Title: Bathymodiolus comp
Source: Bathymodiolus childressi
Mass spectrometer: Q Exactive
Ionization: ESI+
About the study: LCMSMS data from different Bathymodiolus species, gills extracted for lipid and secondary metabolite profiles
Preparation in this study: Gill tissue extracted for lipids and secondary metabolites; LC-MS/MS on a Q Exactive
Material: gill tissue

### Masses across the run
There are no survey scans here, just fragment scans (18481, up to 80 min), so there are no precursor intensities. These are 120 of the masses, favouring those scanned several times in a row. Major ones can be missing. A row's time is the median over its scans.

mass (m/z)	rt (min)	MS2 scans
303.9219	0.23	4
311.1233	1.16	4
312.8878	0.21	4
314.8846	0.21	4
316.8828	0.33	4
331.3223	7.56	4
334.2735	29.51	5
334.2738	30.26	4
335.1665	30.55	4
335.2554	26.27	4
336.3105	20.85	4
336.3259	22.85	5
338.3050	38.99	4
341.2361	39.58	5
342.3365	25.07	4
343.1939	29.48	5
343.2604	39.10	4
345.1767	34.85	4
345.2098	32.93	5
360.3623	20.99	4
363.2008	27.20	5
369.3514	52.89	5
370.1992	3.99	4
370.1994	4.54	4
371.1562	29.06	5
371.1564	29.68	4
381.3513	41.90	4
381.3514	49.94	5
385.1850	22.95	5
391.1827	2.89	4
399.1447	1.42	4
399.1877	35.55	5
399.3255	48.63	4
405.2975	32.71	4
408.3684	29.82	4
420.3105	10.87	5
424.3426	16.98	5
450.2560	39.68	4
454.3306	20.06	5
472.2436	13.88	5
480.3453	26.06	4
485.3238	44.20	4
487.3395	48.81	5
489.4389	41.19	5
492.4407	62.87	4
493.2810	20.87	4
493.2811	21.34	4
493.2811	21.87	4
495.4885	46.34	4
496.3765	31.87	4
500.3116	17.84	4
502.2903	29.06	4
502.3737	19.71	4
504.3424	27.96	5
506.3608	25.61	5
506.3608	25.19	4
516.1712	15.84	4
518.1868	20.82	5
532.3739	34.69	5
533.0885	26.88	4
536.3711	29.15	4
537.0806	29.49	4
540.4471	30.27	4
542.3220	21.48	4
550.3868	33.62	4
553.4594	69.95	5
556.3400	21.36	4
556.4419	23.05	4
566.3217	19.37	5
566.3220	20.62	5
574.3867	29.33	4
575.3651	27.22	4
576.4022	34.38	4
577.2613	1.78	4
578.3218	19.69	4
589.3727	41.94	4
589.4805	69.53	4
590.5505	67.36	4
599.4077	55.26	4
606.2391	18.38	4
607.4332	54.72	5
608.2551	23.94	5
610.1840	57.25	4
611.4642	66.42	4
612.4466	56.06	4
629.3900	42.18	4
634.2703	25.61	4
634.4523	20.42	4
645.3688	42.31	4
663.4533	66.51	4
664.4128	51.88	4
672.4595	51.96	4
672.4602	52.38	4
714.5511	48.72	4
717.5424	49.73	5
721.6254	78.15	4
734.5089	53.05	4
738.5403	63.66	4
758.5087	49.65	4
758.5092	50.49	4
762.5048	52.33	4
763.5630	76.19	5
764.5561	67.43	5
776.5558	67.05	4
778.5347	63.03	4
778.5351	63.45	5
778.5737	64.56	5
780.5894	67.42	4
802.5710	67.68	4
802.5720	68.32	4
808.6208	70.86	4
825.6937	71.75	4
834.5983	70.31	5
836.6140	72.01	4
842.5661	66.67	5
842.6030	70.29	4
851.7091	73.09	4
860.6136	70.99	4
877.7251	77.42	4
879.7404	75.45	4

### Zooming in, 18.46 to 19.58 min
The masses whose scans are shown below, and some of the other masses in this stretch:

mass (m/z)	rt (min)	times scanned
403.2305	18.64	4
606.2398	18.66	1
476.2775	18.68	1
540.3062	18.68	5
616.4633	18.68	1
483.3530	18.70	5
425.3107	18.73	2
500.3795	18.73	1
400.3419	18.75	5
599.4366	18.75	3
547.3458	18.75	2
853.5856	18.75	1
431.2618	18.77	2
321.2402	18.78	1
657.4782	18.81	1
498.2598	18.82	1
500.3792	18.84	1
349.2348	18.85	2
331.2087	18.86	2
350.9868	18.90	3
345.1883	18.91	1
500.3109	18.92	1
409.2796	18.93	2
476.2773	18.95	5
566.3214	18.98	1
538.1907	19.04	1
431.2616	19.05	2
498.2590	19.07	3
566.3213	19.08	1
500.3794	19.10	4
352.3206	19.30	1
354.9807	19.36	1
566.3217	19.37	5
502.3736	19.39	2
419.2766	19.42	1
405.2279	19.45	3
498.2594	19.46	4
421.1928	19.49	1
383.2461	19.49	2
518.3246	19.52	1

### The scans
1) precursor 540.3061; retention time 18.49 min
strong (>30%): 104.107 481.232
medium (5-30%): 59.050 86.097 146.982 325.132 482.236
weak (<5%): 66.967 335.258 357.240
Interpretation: Composition C26H48NNaO7P+; not identified further. Estimated probability 0.99.
Peaks:
- 59.050 C3H7O+
- 86.097 C5H12N+
- 104.107 C5H14NO+
- 146.982 C2H5NaO4P+
- 335.258 C21H35O3+
- 357.240 C21H34NaO3+

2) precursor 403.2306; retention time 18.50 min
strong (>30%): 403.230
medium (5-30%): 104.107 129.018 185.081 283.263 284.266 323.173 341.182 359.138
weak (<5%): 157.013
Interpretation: Small ions: 104.107 C5H14NO+.

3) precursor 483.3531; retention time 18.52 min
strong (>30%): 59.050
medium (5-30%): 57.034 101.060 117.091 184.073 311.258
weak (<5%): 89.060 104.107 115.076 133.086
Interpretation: [M+H]+ of C24H50O9; best candidate, uncertain: PPG (8), CC(O)COC(C)COC(C)COC(C)COC(C)COC(C)COC(C)COC(C)CO. Estimated probability 0.58.
Candidates for C24H50O9 [M+H]+, with the chance of each:
- PPG (8), CC(O)COC(C)COC(C)COC(C)COC(C)COC(C)COC(C)COC(C)CO 0.58
- other 0.42
Peaks:
- 57.034 C3H5O+
- 59.050 C3H7O+
- 89.060 C4H9O2+
- 101.060 C5H9O2+
- 117.091 C6H13O2+

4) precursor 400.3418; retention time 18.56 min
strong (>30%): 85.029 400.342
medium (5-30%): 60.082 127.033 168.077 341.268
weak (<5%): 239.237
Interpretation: Composition C23H46NO4+; not identified further. Estimated probability 1.00.
Peaks:
- 60.082 C3H10N+
- 85.029 C4H5O2+
- 400.342 precursor

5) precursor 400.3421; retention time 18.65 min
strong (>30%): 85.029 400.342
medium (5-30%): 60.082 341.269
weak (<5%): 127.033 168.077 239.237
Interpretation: Composition C23H46NO4+; not identified further. Estimated probability 1.00. Likely class: Fatty Acyls.
Peaks:
- 60.082 C3H10N+
- 85.029 C4H5O2+
- 239.237 C16H31O+
- 341.269 C20H37O4+ loss of C3H9N
- 400.342 precursor

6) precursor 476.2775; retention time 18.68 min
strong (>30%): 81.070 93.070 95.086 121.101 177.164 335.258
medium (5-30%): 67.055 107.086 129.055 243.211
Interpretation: Fragments are those of a lysophosphatidylethanolamine. Mass fits LPE 18:3, C23H42NO7P, as [M+H]+. The chain is known only by its carbons and double bonds.
Peaks:
- 67.055 C5H7+
- 81.070 C6H9+
- 93.070 C7H9+
- 95.086 C7H11+
- 107.086 C8H11+
- 121.101 C9H13+
- 129.055 C6H9O3+
- 177.164 C13H21+
- 243.211 C18H27+

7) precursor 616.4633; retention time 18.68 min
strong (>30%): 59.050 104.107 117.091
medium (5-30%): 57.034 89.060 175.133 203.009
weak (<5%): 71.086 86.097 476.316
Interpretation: Composition C30H66NO11+; not identified further. Estimated probability 0.99. Likely class: Organooxygen compounds.
Peaks:
- 57.034 C3H5O+
- 59.050 C3H7O+
- 71.086 C5H11+
- 89.060 C4H9O2+
- 117.091 C6H13O2+
- 175.133 C9H19O3+

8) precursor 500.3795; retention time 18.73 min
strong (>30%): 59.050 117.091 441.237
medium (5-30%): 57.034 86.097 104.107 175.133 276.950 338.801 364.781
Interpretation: Composition C24H54NO9+; not identified further. Estimated probability 0.94.
Peaks:
- 57.034 C3H5O+
- 59.050 C3H7O+
- 117.091 C6H13O2+
- 175.133 C9H19O3+

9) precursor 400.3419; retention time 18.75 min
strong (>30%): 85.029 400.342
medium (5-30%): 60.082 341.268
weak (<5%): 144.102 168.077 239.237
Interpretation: Composition C23H46NO4+; not identified further. Estimated probability 1.00.
Peaks:
- 60.082 C3H10N+
- 85.029 C4H5O2+
- 400.342 precursor

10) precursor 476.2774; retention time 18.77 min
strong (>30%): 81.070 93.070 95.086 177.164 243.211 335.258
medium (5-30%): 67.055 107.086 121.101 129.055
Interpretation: [M+H]+ of LPE 18:3, C23H42NO7P (rule-based lipid annotation).
Peaks:
- 67.055 C5H7+
- 81.070 C6H9+
- 93.070 C7H9+
- 95.086 C7H11+
- 107.086 C8H11+
- 121.101 C9H13+
- 129.055 C6H9O3+
- 177.164 C13H21+
- 243.211 C18H27+

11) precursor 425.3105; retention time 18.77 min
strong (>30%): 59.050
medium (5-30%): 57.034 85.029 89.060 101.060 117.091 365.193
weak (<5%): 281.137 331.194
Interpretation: PPG (7), CC(O)COC(C)COC(C)COC(C)COC(C)COC(C)COC(C)CO or a close isomer (C21H44O8, [M+H]+). Estimated probability 0.93.
Candidates for C21H44O8 [M+H]+, with the chance of each:
- PPG (7), CC(O)COC(C)COC(C)COC(C)COC(C)COC(C)COC(C)CO 0.33
- CC(O)COCC(C)OCC(C)OCC(C)OCC(C)OCC(C)OCC(C)O 0.03
- other 0.64
Peaks:
- 57.034 C3H5O+
- 59.050 C3H7O+
- 85.029 C4H5O2+
- 89.060 C4H9O2+
- 101.060 C5H9O2+
- 117.091 C6H13O2+

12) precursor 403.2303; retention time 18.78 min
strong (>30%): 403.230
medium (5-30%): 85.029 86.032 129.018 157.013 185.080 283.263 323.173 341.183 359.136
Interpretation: Small ions: 85.029 C4H5O2+.

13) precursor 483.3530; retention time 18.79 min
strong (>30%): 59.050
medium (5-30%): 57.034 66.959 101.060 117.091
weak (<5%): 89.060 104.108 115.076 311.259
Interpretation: [M+H]+ of C24H50O9; best candidate, uncertain: PPG (8), CC(O)COC(C)COC(C)COC(C)COC(C)COC(C)COC(C)COC(C)CO. Estimated probability 0.58.
Candidates for C24H50O9 [M+H]+, with the chance of each:
- PPG (8), CC(O)COC(C)COC(C)COC(C)COC(C)COC(C)COC(C)COC(C)CO 0.58
- other 0.42
Peaks:
- 57.034 C3H5O+
- 59.050 C3H7O+
- 101.060 C5H9O2+
- 115.076 C6H11O2+
- 117.091 C6H13O2+

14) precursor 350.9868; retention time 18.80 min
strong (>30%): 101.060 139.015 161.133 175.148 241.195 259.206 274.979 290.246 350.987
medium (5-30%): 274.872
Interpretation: Ion formula probably C9H18Cl3NaO4P+. The selected precursor is its M+2 isotope peak.

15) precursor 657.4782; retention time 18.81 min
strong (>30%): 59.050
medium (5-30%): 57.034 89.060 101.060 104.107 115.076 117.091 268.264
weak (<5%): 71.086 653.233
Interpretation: [M+H]+ of C33H68O12, probably PPG (11), CC(O)COC(C)COC(C)COC(C)COC(C)COC(C)COC(C)COC(C)COC(C)COC(C)COC(C)CO. Estimated probability 0.89.
Candidates for C33H68O12 [M+H]+, with the chance of each:
- PPG (11), CC(O)COC(C)COC(C)COC(C)COC(C)COC(C)COC(C)COC(C)COC(C)COC(C)COC(C)CO 0.89
- other 0.11
Peaks:
- 57.034 C3H5O+
- 59.050 C3H7O+
- 71.086 C5H11+
- 89.060 C4H9O2+
- 101.060 C5H9O2+
- 115.076 C6H11O2+
- 117.091 C6H13O2+

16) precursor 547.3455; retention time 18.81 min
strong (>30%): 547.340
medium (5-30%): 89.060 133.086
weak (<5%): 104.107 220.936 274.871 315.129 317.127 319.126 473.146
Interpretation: Small ions: 104.107 C5H14NO+, 89.060 C4H9O2+.

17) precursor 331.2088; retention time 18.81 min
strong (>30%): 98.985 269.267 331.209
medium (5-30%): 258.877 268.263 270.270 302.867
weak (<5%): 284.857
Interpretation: Composition C15H32NaO6+; not identified further. This ion alone may not settle the call. Much of the strong signal is not assigned to this ion.

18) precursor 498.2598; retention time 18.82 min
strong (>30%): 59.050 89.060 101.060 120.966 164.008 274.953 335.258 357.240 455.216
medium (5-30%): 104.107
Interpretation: Composition C23H42NNaO7P+; not identified further. Estimated probability 0.97. Likely class: Glycerophospholipids.
Peaks:
- 59.050 C3H7O+
- 89.060 C4H9O2+
- 101.060 C5H9O2+
- 104.107 C5H14NO+
- 164.008 C2H8NNaO4P+
- 335.258 C19H36NaO3+

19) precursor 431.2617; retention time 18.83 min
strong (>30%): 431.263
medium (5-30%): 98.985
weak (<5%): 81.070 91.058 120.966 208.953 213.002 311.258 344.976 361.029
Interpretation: Ion formula probably C20H40NaO8+. This ion alone may not settle the call. Estimated probability 0.81.
Peaks:
- 81.070 C6H9+
- 311.258 C19H35O3+
- 431.263 precursor

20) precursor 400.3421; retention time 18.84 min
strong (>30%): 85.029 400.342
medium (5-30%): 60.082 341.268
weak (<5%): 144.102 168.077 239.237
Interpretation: Composition C23H46NO4+; not identified further. Estimated probability 1.00.
Peaks:
- 60.082 C3H10N+
- 85.029 C4H5O2+
- 400.342 precursor

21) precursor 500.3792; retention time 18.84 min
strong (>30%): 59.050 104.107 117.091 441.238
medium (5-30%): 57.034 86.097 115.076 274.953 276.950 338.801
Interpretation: Composition C24H54NO9+; not identified further. Estimated probability 0.98. Likely class: Organooxygen compounds.
Peaks:
- 57.034 C3H5O+
- 59.050 C3H7O+
- 115.076 C6H11O2+
- 117.091 C6H13O2+

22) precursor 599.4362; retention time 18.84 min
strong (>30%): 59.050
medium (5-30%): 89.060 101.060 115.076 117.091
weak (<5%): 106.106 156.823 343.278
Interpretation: [M+H]+ of C30H62O11; a weak lead is CC(O)COC(C)COC(C)COC(C)COC(C)COCC(C)OCC(C)OCC(C)OCC(C)OCC(C)O or something close to it. Estimated probability 0.52.
Peaks:
- 59.050 C3H7O+
- 89.060 C4H9O2+
- 101.060 C5H9O2+
- 115.076 C6H11O2+
- 117.091 C6H13O2+

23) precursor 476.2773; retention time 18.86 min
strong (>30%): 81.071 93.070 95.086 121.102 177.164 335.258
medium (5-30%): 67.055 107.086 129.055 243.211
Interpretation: Level 3: LPE 18:3 | C23H42NO7P | [M+H]+.
Peaks:
- 67.055 C5H7+
- 81.071 C6H9+
- 93.070 C7H9+
- 95.086 C7H11+
- 107.086 C8H11+
- 121.102 C9H13+
- 129.055 C6H9O3+
- 177.164 C13H21+
- 243.211 C18H27+
- 335.258 C21H35O3+

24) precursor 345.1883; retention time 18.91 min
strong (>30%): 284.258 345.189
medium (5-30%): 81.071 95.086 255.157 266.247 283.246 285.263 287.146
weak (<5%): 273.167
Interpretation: Small ions: 95.086 C7H11+, 81.071 C6H9+.

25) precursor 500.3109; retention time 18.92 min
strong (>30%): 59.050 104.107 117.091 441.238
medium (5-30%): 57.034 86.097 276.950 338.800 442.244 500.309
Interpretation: Likely formula C24H48NO6P ([M+Na]+, ion C24H48NNaO6P+). Estimated probability 0.97.
Peaks:
- 57.034 C3H5O+
- 59.050 C3H7O+
- 86.097 C5H12N+
- 104.107 C5H14NO+
- 117.091 C6H13O2+
- 441.238 C21H39NaO6P+ loss of C3H9N
- 500.309 precursor

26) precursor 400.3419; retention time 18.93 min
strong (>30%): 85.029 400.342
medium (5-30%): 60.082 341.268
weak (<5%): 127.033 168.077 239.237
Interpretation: Composition C23H46NO4+; not identified further. Estimated probability 1.00.
Peaks:
- 60.082 C3H10N+
- 85.029 C4H5O2+
- 400.342 precursor

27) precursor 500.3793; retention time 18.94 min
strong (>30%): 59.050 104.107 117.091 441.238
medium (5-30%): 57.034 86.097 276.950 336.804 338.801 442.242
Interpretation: Composition C24H54NO9+; not identified further. Estimated probability 0.94.
Peaks:
- 57.034 C3H5O+
- 59.050 C3H7O+
- 117.091 C6H13O2+

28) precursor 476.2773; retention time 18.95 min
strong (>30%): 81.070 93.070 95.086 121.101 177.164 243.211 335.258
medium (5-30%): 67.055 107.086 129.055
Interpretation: Fragments are those of a lysophosphatidylethanolamine. Mass fits LPE 18:3, C23H42NO7P, as [M+H]+.
Peaks:
- 67.055 C5H7+
- 81.070 C6H9+
- 93.070 C7H9+
- 95.086 C7H11+
- 107.086 C8H11+
- 121.101 C9H13+
- 129.055 C6H9O3+
- 177.164 C13H21+
- 243.211 C18H27+

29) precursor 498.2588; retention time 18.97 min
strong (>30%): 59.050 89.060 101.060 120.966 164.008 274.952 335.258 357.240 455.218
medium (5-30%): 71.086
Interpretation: Composition C23H42NNaO7P+; not identified further. Estimated probability 0.97. Likely class: Glycerophospholipids.
Peaks:
- 59.050 C3H7O+
- 71.086 C5H11+
- 89.060 C4H9O2+
- 101.060 C5H9O2+
- 164.008 C2H8NNaO4P+
- 335.258 C19H36NaO3+
- 455.218 C21H37NaO7P+ loss of C2H5N

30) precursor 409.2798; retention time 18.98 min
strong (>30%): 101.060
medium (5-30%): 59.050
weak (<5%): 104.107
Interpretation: Composition C20H41O8+; not identified further. Estimated probability 0.92.
Candidates for C20H40O8 [M+H]+, with the chance of each:
- CC(=O)OCC(C)OCC(C)OCC(C)OCC(C)OCC(C)OCC(C)O (in silico) 0.11
- CC(=O)OC(C)COC(C)COC(C)COC(C)COC(C)COC(C)CO (in silico) 0.08
- other 0.81
Peaks:
- 59.050 C3H7O+
- 101.060 C5H9O2+

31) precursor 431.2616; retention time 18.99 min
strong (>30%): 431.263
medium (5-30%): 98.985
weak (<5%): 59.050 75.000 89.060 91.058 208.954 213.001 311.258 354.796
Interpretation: Composition C20H40NaO8+; not identified further. This ion alone may not settle the call. Estimated probability 0.91.
Peaks:
- 59.050 C3H7O+
- 89.060 C4H9O2+
- 311.258 C19H35O3+
- 431.263 precursor

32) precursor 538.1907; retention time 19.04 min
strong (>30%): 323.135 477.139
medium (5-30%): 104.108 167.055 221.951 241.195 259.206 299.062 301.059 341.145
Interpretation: Small ions: 104.108 C5H14NO+.

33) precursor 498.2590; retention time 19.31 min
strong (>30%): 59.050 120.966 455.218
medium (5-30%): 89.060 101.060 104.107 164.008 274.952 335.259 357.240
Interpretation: Composition C23H42NNaO7P+; not identified further. Estimated probability 0.97.
Peaks:
- 59.050 C3H7O+
- 89.060 C4H9O2+
- 101.060 C5H9O2+
- 104.107 C5H14NO+
- 164.008 C2H8NNaO4P+
- 335.259 C21H35O3+
- 357.240 C21H34NaO3+
- 455.218 C21H37NaO7P+ loss of C2H5N

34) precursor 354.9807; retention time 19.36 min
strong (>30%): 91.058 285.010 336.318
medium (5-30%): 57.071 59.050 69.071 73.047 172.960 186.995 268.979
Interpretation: Small ions: 69.071 C5H9+, 57.071 C4H9+.

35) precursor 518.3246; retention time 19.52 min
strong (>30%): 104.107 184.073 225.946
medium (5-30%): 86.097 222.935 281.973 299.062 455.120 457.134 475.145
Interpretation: Likely formula C26H48NO7P ([M+H]+, ion C26H49NO7P+). Estimated probability 0.98.
Peaks:
- 86.097 C5H12N+
- 104.107 C5H14NO+
- 184.073 C5H15NO4P+

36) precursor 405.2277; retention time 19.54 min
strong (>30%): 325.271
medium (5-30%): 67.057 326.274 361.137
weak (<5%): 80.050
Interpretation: Likely formula C18H38O6S ([M+Na]+, ion C18H38NaO6S+).

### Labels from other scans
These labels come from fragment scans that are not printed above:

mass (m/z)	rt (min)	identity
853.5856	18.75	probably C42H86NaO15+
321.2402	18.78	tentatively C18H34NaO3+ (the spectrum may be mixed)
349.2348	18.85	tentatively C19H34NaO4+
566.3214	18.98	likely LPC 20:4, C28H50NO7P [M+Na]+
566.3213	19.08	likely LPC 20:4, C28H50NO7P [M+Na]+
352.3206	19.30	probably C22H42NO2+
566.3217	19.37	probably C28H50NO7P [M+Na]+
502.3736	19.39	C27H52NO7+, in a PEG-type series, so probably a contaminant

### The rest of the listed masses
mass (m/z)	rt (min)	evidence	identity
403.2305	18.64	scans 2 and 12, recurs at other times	unknown (perhaps background, or a peak's tail)
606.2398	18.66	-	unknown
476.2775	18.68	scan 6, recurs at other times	LPE 18:3, C23H42NO7P [M+H]+ (perhaps background, or a peak's tail)
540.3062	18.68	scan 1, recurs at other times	C26H48NNaO7P+ (perhaps background, or a peak's tail)
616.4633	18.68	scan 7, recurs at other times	C30H66NO11+ (perhaps background, or a peak's tail)
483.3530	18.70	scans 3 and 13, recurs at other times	tentatively PPG (8), C24H50O9 [M+H]+, usually a lab contaminant (perhaps background, or a peak's tail)
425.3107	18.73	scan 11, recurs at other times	PPG (7) or an isomer, C21H44O8 [M+H]+, usually a lab contaminant (perhaps background, or a peak's tail)
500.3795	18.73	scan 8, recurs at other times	C24H54NO9+ (perhaps background, or a peak's tail)
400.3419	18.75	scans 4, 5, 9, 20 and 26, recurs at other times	C23H46NO4+ (perhaps background, or a peak's tail)
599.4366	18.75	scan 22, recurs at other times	tentatively CC(O)COC(C)COC(C)COC(C)COC(C)COCC(C)OCC(C)OCC(C)OCC(C)OCC(C)O or an isomer, C30H62O11 [M+H]+, usually a lab contaminant (perhaps background, or a peak's tail)
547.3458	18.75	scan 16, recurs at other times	unknown (perhaps background, or a peak's tail)
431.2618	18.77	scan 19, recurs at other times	tentatively C20H40NaO8+ (perhaps background, or a peak's tail)
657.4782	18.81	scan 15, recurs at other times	likely PPG (11), C33H68O12 [M+H]+, usually a lab contaminant (perhaps background, or a peak's tail)
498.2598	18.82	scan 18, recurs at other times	C23H42NNaO7P+ (perhaps background, or a peak's tail)
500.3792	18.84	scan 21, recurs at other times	C24H54NO9+ (perhaps background, or a peak's tail)
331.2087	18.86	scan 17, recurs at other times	probably C15H32NaO6+ (the spectrum may be mixed) (perhaps background, or a peak's tail)
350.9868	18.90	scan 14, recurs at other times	perhaps an isotope peak of C9H18Cl3NaO4P+ (perhaps background, or a peak's tail)
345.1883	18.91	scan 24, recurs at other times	unknown (perhaps background, or a peak's tail)
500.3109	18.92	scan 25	probably C24H48NO6P [M+Na]+
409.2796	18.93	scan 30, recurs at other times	C20H41O8+ (perhaps background, or a peak's tail)
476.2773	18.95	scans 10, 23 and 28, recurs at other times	LPE 18:3, C23H42NO7P [M+H]+ (perhaps background, or a peak's tail)
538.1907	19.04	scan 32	unknown
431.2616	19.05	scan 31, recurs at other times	probably C20H40NaO8+ (perhaps background, or a peak's tail)
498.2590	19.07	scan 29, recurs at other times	C23H42NNaO7P+ (perhaps background, or a peak's tail)
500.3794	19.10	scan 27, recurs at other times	C24H54NO9+ (perhaps background, or a peak's tail)
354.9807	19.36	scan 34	unknown
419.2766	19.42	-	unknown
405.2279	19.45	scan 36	probably C18H38O6S [M+Na]+
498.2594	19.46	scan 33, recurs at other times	C23H42NNaO7P+ (perhaps background, or a peak's tail)
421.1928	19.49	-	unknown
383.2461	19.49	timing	probably [M+H]+ of the molecule that gives 405.2279 (C18H38O6S)
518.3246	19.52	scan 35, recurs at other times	probably C26H48NO7P [M+H]+ (perhaps background, or a peak's tail)

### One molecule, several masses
- At 19.45 min, 2 masses probably come from one molecule, C18H38O6S: 405.2279 [M+Na]+ and 383.2461 [M+H]+.